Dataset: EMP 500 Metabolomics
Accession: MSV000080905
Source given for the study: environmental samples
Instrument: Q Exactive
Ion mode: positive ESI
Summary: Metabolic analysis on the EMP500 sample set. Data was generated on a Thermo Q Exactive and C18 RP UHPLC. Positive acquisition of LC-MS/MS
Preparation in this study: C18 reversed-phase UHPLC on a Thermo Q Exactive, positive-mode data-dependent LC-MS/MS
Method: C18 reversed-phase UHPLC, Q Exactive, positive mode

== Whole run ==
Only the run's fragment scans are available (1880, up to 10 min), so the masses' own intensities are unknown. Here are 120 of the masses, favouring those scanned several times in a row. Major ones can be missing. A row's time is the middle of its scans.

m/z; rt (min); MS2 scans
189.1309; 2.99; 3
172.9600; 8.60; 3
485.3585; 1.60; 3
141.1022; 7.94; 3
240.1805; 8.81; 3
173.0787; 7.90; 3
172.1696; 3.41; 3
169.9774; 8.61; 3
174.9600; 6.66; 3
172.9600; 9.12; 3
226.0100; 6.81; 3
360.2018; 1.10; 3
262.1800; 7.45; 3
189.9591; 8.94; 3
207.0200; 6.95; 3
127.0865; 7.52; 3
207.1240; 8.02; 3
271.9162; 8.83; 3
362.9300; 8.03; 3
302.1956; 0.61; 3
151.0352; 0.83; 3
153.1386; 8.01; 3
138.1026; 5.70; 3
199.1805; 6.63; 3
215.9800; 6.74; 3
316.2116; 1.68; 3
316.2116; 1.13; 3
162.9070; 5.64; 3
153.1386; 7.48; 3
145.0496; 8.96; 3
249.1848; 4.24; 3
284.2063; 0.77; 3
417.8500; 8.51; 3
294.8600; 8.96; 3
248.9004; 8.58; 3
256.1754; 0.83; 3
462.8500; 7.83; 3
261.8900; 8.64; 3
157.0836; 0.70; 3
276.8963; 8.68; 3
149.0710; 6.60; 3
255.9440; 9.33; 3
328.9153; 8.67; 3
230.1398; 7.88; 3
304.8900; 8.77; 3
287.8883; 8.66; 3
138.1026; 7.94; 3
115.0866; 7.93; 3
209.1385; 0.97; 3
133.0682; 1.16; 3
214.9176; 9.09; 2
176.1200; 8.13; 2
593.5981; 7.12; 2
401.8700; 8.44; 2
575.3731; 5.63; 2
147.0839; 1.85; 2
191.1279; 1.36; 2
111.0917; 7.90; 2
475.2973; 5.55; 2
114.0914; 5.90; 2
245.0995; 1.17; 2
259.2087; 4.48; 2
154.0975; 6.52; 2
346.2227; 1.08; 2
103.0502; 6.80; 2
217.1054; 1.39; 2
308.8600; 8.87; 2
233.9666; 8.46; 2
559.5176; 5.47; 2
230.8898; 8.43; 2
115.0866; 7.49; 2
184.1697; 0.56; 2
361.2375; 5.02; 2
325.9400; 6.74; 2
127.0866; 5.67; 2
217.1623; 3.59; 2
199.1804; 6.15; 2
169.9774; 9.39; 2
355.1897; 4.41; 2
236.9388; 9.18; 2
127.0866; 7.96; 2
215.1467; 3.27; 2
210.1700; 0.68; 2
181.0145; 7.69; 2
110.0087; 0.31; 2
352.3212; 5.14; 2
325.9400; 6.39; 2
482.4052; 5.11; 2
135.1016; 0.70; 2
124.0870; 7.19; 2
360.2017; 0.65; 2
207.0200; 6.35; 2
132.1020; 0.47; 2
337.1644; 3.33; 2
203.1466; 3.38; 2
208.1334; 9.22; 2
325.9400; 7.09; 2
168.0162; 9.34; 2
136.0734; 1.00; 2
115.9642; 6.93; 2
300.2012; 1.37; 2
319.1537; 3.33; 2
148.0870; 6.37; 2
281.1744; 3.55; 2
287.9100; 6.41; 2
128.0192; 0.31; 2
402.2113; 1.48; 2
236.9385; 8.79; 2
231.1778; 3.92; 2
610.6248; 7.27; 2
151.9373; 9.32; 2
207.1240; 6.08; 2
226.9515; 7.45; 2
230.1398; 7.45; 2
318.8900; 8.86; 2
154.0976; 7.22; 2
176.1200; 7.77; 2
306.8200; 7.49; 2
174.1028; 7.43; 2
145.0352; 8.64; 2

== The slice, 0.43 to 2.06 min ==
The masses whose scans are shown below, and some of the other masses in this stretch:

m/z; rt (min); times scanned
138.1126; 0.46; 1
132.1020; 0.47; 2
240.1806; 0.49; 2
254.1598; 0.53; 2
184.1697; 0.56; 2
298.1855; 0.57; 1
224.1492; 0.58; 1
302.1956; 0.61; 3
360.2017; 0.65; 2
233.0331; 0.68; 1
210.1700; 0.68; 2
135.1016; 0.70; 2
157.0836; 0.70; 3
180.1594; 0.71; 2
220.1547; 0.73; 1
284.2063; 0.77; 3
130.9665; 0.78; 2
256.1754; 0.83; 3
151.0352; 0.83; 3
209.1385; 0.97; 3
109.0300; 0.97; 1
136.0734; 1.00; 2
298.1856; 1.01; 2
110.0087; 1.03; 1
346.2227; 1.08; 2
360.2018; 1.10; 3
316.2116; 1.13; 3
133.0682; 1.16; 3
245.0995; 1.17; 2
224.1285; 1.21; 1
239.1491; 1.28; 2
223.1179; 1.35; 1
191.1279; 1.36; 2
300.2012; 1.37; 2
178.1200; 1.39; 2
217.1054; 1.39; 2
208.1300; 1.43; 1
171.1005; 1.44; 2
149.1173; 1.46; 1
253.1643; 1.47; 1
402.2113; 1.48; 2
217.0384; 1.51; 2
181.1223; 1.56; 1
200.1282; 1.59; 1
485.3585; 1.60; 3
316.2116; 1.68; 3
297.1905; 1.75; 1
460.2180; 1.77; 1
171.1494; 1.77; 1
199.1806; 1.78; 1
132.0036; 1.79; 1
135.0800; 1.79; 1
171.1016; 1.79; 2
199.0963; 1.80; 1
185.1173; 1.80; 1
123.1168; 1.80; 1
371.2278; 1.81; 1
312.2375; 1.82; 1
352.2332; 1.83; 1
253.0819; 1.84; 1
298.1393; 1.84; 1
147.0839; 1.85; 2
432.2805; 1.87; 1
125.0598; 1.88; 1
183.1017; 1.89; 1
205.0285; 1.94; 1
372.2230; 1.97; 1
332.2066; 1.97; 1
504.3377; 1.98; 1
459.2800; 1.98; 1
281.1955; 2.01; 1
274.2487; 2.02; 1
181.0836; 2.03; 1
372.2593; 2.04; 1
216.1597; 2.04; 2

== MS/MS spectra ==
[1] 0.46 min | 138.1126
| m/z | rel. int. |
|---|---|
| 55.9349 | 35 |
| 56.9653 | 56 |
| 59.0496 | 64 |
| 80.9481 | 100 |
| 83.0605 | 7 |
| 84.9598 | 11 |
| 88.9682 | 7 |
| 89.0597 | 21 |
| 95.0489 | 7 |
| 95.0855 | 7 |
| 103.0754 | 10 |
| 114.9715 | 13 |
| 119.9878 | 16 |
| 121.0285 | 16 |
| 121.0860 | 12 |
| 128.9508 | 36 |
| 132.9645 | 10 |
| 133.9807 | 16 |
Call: Tentative composition C5H16NO3+. Another ion of the same compound would help confirm this. Much of the strong signal is not assigned to this ion.

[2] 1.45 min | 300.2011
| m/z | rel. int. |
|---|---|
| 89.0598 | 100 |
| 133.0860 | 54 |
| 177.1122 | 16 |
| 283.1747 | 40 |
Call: C12H26O7, seen as [M+NH4]+; assigned to Hexaethylene glycol, OCCOCCOCCOCCOCCOCCO. Likely class: Organooxygen compounds.
Fragment ions:
- m/z 283.1747 C12H27O7+ loss of NH3
- m/z 133.0860 C6H13O3+ (*CCOCCOCCO)
- m/z 89.0598 C4H9O2+ (*CCOCCO)
Structure candidates for C12H26O7 [M+NH4]+, most likely first:
- 0.95 Hexaethylene glycol, OCCOCCOCCOCCOCCOCCO
- 0.05 none of these

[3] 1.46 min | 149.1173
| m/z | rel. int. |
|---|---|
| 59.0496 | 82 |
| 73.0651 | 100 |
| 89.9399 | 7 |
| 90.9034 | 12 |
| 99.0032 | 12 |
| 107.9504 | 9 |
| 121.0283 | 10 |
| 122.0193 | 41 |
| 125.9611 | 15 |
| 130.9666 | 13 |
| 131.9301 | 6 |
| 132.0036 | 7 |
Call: Ion C7H17O3+, likely [M+H]+ of C7H16O3; structure open. Likely class: Organooxygen compounds.
Fragment ions:
- m/z 73.0651 C4H9O+ loss of C3H8O2
- m/z 59.0496 C3H7O+ loss of C4H10O2

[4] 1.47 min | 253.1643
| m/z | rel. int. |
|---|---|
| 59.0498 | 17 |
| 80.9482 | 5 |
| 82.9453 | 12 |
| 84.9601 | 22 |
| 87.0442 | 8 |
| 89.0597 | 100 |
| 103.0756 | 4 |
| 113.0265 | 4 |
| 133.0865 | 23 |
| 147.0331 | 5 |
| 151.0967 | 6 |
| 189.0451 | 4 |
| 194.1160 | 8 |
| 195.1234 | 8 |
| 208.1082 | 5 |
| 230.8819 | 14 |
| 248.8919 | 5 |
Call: Ion C11H25O6+, likely [M+H]+ of C11H24O6; structure open.
Fragment ions:
- m/z 195.1234 C8H19O5+ loss of C3H6O
- m/z 151.0967 C6H15O4+
- m/z 133.0865 C6H13O3+
- m/z 103.0756 C5H11O2+
- m/z 89.0597 C4H9O2+
- m/z 87.0442 C4H7O2+
- m/z 59.0498 C3H7O+

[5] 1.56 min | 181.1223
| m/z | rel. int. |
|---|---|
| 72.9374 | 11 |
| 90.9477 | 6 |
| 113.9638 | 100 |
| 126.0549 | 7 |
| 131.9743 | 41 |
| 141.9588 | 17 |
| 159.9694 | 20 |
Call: Tentative composition C11H17O2+. Possibly formed in the source. Much of the strong signal is not assigned to this ion.

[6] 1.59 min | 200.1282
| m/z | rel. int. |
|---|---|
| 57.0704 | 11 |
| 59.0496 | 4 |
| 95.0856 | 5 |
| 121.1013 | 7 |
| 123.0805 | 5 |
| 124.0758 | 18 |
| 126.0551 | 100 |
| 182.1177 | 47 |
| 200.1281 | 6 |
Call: Ion formula C10H18NO3+; adduct and structure open.
Fragment ions:
- m/z 200.1281 C10H18NO3+ (precursor)
- m/z 182.1177 C10H16NO2+ loss of H2O
- m/z 126.0551 C6H8NO2+ loss of C4H10O
- m/z 124.0758 C7H10NO+ loss of C3H8O2
- m/z 123.0805 C8H11O+ loss of C2H7NO2
- m/z 121.1013 C9H13+ loss of CH5NO3
- m/z 95.0856 C7H11+
- m/z 59.0496 C3H7O+
- m/z 57.0704 C4H9+

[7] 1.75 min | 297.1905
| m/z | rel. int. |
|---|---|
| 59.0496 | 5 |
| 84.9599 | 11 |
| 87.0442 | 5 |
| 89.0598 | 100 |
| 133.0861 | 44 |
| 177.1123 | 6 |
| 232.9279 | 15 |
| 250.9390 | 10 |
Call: Ion C13H29O7+, likely [M+H]+ of C13H28O7; structure open. Likely class: Organooxygen compounds.
Fragment ions:
- m/z 177.1123 C8H17O4+
- m/z 133.0861 C6H13O3+
- m/z 89.0598 C4H9O2+
- m/z 87.0442 C4H7O2+
- m/z 59.0496 C3H7O+
Structure candidates for C13H28O7 [M+H]+, most likely first:
- 0.14 OCCCOCCOCCOCCOCCOCCO
- 0.12 hexaethylene glycol monomethyl ether, COCCOCCOCCOCCOCCOCCO
- 0.08 CC(CO)OCCOCCOCCOCCOCCO (in silico)
- 0.07 CC(O)COCCOCCOCCOCCOCCO
- 0.59 none of these

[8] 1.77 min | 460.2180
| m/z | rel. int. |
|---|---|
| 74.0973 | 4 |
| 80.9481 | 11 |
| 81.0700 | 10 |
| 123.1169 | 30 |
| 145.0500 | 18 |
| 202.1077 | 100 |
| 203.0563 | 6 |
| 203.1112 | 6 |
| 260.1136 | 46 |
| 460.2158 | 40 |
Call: Tentative composition C21H34NO10+.
Fragment ions:
- m/z 460.2158 C21H34NO10+ (precursor)
- m/z 260.1136 C11H18NO6+
- m/z 203.0563 C8H11O6+
- m/z 202.1077 C9H16NO4+
- m/z 145.0500 C6H9O4+
- m/z 123.1169 C9H15+
- m/z 81.0700 C6H9+
- m/z 74.0973 C4H12N+
Structure candidates for C21H33NO10 [M+H]+, most likely first:
- 0.11 CC1(C)CC(OC(=O)CCC(=O)O)CC(C)(C)N1CCOC(=O)CCC(=O)OCC(=O)O (in silico)
- 0.89 none of these

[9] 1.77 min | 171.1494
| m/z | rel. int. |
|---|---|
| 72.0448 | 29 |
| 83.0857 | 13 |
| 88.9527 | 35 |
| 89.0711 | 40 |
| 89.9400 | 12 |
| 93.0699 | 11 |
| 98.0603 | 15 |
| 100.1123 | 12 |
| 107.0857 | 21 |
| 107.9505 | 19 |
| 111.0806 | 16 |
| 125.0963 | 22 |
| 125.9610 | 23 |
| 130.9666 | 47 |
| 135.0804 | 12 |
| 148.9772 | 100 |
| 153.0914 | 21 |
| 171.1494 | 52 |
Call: Tentative composition C9H19N2O+. Much of the strong signal is not assigned to this ion.

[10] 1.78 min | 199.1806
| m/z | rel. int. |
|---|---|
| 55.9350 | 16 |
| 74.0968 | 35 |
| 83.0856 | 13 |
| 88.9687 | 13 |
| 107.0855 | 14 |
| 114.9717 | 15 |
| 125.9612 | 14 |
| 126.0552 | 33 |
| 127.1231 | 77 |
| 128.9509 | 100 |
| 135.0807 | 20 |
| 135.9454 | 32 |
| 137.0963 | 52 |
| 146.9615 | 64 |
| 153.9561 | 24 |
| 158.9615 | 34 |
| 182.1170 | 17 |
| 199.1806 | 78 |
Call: Tentative composition C11H23N2O+. Another ion of the same compound would help confirm this. Much of the strong signal is not assigned to this ion.

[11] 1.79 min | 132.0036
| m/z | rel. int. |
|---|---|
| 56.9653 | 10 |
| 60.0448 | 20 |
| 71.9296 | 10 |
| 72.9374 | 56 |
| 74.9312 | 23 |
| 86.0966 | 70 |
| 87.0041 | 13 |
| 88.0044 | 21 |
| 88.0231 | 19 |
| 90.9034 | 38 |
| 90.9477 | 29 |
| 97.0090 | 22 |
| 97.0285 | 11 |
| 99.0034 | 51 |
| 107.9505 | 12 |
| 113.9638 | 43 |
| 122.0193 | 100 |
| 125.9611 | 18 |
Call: Not annotated.

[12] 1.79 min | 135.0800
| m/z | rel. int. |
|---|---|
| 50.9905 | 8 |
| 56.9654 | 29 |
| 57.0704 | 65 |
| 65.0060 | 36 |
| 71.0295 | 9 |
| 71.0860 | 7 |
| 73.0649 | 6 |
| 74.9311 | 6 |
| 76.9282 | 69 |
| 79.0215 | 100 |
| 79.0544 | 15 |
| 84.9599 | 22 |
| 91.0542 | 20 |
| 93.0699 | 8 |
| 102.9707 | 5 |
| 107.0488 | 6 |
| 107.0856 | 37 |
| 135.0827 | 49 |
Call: Ion formula C9H11O+; adduct and structure open. This scan alone may not settle the call. Much of the strong signal is not assigned to this ion.

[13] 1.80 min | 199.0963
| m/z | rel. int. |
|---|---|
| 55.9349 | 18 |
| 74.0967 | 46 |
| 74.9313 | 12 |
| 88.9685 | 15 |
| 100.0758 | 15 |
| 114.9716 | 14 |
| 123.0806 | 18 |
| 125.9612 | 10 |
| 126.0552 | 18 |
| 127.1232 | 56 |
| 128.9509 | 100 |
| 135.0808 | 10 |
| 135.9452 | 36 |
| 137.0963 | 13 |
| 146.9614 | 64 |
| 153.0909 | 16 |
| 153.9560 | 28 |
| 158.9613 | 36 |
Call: Ion C10H15O4+, likely [M+H]+ of C10H14O4; structure open. Much of the strong signal is not assigned to this ion.

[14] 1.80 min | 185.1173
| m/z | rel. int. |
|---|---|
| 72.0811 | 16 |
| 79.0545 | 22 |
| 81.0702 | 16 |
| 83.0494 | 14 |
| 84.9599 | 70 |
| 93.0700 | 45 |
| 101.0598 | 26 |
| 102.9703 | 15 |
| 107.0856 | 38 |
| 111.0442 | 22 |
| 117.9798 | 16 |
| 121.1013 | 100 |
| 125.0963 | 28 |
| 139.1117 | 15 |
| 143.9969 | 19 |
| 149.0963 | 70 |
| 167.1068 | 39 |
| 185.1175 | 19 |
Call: Ion C10H17O3+, likely [M+H]+ of C10H16O3; structure open.
Fragment ions:
- m/z 185.1175 C10H17O3+ (precursor)
- m/z 167.1068 C10H15O2+ loss of H2O
- m/z 149.0963 C10H13O+ loss of 2 H2O
- m/z 139.1117 C9H15O+ loss of CH2O2
- m/z 125.0963 C8H13O+ loss of C2H4O2
- m/z 121.1013 C9H13+ loss of CH2O2 + H2O
- m/z 111.0442 C6H7O2+ loss of C4H10O
- m/z 107.0856 C8H11+ loss of C2H6O3
- m/z 101.0598 C5H9O2+ loss of C5H8O
- m/z 93.0700 C7H9+ loss of C3H8O3
- m/z 83.0494 C5H7O+
- m/z 81.0702 C6H9+
- m/z 79.0545 C6H7+
Structure candidates for C10H16O3 [M+H]+, most likely first:
- 0.08 CC(=O)CCCCC1CCC(=O)O1 (in silico)
- 0.08 3-isopropenyl-6-oxoheptanoic acid, C=C(C)C(CCC(C)=O)CC(=O)O
- 0.84 none of these

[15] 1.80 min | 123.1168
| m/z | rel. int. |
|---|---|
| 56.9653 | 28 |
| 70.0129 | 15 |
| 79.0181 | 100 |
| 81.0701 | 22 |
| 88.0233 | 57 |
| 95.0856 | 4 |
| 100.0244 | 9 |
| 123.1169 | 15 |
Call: Tentative composition C9H15+. Much of the strong signal is not assigned to this ion.

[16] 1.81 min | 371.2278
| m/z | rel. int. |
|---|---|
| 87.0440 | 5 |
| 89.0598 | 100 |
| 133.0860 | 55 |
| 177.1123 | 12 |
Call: Likely Octaethylene glycol, OCCOCCOCCOCCOCCOCCOCCOCCO (C16H34O9, [M+H]+).
Fragment ions:
- m/z 177.1123 C8H17O4+ (*CCOCCOCCOCCO)
- m/z 133.0860 C6H13O3+ (*CCOCCOCCO)
- m/z 89.0598 C4H9O2+ (*CCOCCO)
- m/z 87.0440 C4H7O2+
Structure candidates for C16H34O9 [M+H]+, most likely first:
- 0.73 Octaethylene glycol, OCCOCCOCCOCCOCCOCCOCCOCCO
- 0.27 none of these

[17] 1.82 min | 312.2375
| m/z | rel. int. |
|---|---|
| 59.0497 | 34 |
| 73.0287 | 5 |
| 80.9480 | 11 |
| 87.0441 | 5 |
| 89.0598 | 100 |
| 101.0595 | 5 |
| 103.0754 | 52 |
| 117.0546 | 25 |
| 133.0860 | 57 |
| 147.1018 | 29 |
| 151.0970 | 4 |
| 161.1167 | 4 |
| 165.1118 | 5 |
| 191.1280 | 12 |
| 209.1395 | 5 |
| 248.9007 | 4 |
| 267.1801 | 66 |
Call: Tentative composition C14H34NO6+. The call may need more than this one scan.
Fragment ions:
- m/z 267.1801 C12H27O6+ loss of C2H7N
- m/z 209.1395 C9H21O5+
- m/z 165.1118 C7H17O4+
- m/z 161.1167 C8H17O3+
- m/z 151.0970 C6H15O4+
- m/z 147.1018 C7H15O3+
- m/z 133.0860 C6H13O3+
- m/z 117.0546 C5H9O3+
- m/z 103.0754 C5H11O2+
- m/z 101.0595 C5H9O2+
- m/z 89.0598 C4H9O2+
- m/z 87.0441 C4H7O2+
- m/z 73.0287 C3H5O2+
- m/z 59.0497 C3H7O+

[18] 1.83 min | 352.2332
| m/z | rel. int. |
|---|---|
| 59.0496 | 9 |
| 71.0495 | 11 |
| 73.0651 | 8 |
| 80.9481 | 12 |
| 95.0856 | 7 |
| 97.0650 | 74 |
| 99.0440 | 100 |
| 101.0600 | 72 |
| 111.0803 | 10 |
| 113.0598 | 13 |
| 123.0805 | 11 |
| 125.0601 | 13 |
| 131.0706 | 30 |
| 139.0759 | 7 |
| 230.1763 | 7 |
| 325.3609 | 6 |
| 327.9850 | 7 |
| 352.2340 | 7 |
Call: Ion C16H34NO7+, likely [M+NH4]+ of C16H30O7; structure open.
Fragment ions:
- m/z 352.2340 C16H34NO7+ (precursor)
- m/z 230.1763 C12H24NO3+
- m/z 139.0759 C8H11O2+
- m/z 131.0706 C6H11O3+
- m/z 125.0601 C7H9O2+
- m/z 123.0805 C8H11O+
- m/z 113.0598 C6H9O2+
- m/z 111.0803 C7H11O+
- m/z 101.0600 C5H9O2+
- m/z 99.0440 C5H7O2+
- m/z 97.0650 C6H9O+
- m/z 95.0856 C7H11+
- m/z 73.0651 C4H9O+
- m/z 71.0495 C4H7O+
- m/z 59.0496 C3H7O+

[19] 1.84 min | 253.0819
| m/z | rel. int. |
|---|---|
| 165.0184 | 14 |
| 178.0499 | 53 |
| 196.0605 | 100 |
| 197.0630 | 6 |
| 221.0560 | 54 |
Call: Ion formula C11H13N2O5+; adduct and structure open. Likely class: Benzene and substituted derivatives.
Fragment ions:
- m/z 221.0560 C10H9N2O4+ loss of CH4O
- m/z 196.0605 C9H10NO4+ loss of C2H3NO
- m/z 178.0499 C9H8NO3+ loss of C2H5NO2
- m/z 165.0184 C8H5O4+ loss of C3H8N2O

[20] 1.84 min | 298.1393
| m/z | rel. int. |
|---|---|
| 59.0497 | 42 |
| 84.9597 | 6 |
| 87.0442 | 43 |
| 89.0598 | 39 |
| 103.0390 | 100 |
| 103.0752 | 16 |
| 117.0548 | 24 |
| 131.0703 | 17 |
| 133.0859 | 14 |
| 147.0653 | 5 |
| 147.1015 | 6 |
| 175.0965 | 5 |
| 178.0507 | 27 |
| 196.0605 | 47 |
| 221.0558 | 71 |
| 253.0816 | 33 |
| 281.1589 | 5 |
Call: Losses from the precursor: C2H7N to 253.0816. Ranked ion formulas (unconfirmed): C13H20N3O5+ 0.60. The first would be C13H19N3O5 as [M+H]+. Under C13H20N3O5+: assigned ions: 253.0816 C11H13N2O5+, 221.0558 C10H9N2O4+, 196.0605 C9H10NO4+, 178.0507 C9H8NO3+, 175.0965 C8H15O4+, 147.1015 C7H15O3+, 147.0653 C6H11O4+, 133.0859 C6H13O3+, 131.0703 C6H11O3+, 117.0548 C5H9O3+, 103.0752 C5H11O2+, 103.0390 C4H7O3+, 89.0598 C4H9O2+, 87.0442 C4H7O2+, 59.0497 C3H7O+.

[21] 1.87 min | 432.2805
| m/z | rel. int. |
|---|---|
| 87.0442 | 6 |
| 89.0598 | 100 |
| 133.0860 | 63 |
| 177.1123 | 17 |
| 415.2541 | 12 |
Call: Likely Nonaethylene glycol, OCCOCCOCCOCCOCCOCCOCCOCCOCCO (C18H38O10, [M+NH4]+). Likely class: Organooxygen compounds.
Fragment ions:
- m/z 415.2541 C18H39O10+ loss of NH3
- m/z 177.1123 C8H17O4+ (*CCOCCOCCOCCO)
- m/z 133.0860 C6H13O3+ (*CCOCCOCCO)
- m/z 89.0598 C4H9O2+ (*CCOCCO)
- m/z 87.0442 C4H7O2+
Structure candidates for C18H38O10 [M+NH4]+, most likely first:
- 0.88 Nonaethylene glycol, OCCOCCOCCOCCOCCOCCOCCOCCOCCO
- 0.12 none of these

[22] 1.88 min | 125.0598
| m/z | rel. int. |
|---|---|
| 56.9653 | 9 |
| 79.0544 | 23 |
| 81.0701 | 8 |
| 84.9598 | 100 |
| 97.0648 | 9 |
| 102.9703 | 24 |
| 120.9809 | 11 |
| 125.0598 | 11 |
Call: Ion formula C7H9O2+; adduct and structure open. Possibly formed in the source. Much of the strong signal is not assigned to this ion.

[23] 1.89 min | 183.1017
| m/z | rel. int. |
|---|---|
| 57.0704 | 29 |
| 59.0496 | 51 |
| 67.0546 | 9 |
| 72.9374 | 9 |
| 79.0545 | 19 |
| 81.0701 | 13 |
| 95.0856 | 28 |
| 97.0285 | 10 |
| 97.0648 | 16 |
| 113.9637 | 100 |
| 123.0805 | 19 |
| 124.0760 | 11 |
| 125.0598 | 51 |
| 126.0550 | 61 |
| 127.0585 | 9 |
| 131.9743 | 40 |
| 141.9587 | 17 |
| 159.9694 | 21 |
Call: Ion C10H15O3+, likely [M+H]+ of C10H14O3; structure open. Much of the strong signal is not assigned to this ion.

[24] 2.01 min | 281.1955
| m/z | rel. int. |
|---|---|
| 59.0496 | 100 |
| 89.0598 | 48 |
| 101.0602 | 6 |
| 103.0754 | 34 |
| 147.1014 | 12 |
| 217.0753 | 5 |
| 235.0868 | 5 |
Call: Ion C13H29O6+, likely [M+H]+ of C13H28O6; structure open. Likely class: Organooxygen compounds.
Fragment ions:
- m/z 147.1014 C7H15O3+
- m/z 103.0754 C5H11O2+
- m/z 101.0602 C5H9O2+
- m/z 89.0598 C4H9O2+
- m/z 59.0496 C3H7O+

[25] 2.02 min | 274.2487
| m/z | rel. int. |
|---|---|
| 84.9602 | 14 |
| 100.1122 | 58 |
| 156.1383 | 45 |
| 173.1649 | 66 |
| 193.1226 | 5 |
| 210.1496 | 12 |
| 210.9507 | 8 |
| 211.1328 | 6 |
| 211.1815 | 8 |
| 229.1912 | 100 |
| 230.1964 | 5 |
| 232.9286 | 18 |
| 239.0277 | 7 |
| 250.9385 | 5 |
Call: Ion C14H32N3O2+, likely [M+NH4]+ of C14H28N2O2; structure open.
Fragment ions:
- m/z 229.1912 C12H25N2O2+ loss of C2H7N
- m/z 211.1815 C12H23N2O+
- m/z 173.1649 C9H21N2O+
- m/z 156.1383 C9H18NO+
- m/z 100.1122 C6H14N+

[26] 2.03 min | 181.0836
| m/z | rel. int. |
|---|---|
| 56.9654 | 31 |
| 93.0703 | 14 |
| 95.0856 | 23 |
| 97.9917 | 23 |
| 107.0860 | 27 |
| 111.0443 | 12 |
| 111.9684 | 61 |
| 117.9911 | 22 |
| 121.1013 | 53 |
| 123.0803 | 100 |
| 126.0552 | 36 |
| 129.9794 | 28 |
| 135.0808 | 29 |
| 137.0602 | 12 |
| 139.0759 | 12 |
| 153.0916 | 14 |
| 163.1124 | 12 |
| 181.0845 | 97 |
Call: Tentative composition C8H14NaO3+. The call may need more than this one scan.

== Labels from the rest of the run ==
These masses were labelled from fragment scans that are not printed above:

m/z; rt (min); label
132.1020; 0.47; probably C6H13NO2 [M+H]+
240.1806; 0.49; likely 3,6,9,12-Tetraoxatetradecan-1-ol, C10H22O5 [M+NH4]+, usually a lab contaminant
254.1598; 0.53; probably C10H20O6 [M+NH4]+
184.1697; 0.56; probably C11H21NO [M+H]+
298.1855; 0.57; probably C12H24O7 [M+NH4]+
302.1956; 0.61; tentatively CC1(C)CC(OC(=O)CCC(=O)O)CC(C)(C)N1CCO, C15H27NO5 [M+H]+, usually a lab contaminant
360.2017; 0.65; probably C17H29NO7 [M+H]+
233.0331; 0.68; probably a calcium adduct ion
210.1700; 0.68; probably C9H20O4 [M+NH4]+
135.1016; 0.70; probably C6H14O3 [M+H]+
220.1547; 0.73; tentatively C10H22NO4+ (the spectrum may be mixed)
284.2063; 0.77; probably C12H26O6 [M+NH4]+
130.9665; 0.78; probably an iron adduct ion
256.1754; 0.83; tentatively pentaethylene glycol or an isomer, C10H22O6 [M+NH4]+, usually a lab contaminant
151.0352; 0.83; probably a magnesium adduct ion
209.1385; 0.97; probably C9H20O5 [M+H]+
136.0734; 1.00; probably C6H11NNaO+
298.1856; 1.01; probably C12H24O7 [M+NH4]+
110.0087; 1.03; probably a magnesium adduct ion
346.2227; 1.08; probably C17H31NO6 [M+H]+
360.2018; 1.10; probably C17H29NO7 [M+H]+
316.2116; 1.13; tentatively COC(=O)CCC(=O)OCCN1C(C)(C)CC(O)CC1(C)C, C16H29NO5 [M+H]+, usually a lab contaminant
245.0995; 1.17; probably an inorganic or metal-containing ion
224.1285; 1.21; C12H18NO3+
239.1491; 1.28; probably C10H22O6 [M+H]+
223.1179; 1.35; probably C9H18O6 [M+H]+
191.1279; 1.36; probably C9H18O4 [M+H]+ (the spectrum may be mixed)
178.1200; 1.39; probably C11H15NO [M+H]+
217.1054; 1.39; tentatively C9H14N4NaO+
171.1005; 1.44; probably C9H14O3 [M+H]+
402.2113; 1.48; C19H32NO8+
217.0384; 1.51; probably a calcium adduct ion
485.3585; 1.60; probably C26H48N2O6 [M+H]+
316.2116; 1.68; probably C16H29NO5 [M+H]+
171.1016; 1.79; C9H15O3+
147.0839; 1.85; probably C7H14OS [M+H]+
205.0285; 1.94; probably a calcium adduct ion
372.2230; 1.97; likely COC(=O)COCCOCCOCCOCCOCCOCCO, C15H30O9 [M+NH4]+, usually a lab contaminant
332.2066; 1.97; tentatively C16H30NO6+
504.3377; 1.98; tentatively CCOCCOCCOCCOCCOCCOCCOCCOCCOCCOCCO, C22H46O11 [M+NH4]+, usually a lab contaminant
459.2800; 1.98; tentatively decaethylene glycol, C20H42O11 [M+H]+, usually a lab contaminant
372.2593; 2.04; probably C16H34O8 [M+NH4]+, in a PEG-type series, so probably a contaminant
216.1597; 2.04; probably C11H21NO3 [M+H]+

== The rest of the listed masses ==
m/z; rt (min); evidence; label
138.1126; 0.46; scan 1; tentatively C5H16NO3+ (the spectrum may be mixed)
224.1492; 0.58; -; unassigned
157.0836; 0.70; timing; probably [M+Na]+ of the molecule that gives 135.1016 (C6H14O3)
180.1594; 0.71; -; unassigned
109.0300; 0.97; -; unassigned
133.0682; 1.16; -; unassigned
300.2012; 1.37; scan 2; Hexaethylene glycol, C12H26O7 [M+NH4]+, usually a lab contaminant
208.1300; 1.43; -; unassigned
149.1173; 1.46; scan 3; probably C7H16O3 [M+H]+
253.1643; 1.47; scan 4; probably C11H24O6 [M+H]+
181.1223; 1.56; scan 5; tentatively C11H17O2+ (the spectrum may be mixed)
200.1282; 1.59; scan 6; C10H18NO3+
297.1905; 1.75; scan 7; probably C13H28O7 [M+H]+
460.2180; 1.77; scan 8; tentatively C21H34NO10+
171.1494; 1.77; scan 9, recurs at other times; tentatively C9H19N2O+ (the spectrum may be mixed) (perhaps background, or a peak's tail)
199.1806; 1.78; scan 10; tentatively C11H23N2O+ (the spectrum may be mixed)
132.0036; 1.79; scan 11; unassigned
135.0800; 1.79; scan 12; probably C9H11O+ (the spectrum may be mixed)
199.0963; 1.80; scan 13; probably C10H14O4 [M+H]+ (the spectrum may be mixed)
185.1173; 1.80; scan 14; probably C10H16O3 [M+H]+
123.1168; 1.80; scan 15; tentatively C9H15+ (the spectrum may be mixed)
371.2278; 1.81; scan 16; likely Octaethylene glycol, C16H34O9 [M+H]+, usually a lab contaminant
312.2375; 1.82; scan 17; tentatively C14H34NO6+
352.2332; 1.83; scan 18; probably C16H30O7 [M+NH4]+
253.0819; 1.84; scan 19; C11H13N2O5+
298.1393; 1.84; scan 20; unassigned
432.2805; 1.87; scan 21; likely Nonaethylene glycol, C18H38O10 [M+NH4]+, usually a lab contaminant
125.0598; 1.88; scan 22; probably C7H9O2+ (the spectrum may be mixed)
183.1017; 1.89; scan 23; probably C10H14O3 [M+H]+ (the spectrum may be mixed)
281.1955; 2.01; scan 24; probably C13H28O6 [M+H]+
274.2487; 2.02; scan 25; probably C14H28N2O2 [M+NH4]+
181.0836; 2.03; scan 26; tentatively C8H14NaO3+

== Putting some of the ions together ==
- At 0.70 min, 2 masses probably come from one molecule, C6H14O3: 135.1016 [M+H]+ and 157.0836 [M+Na]+.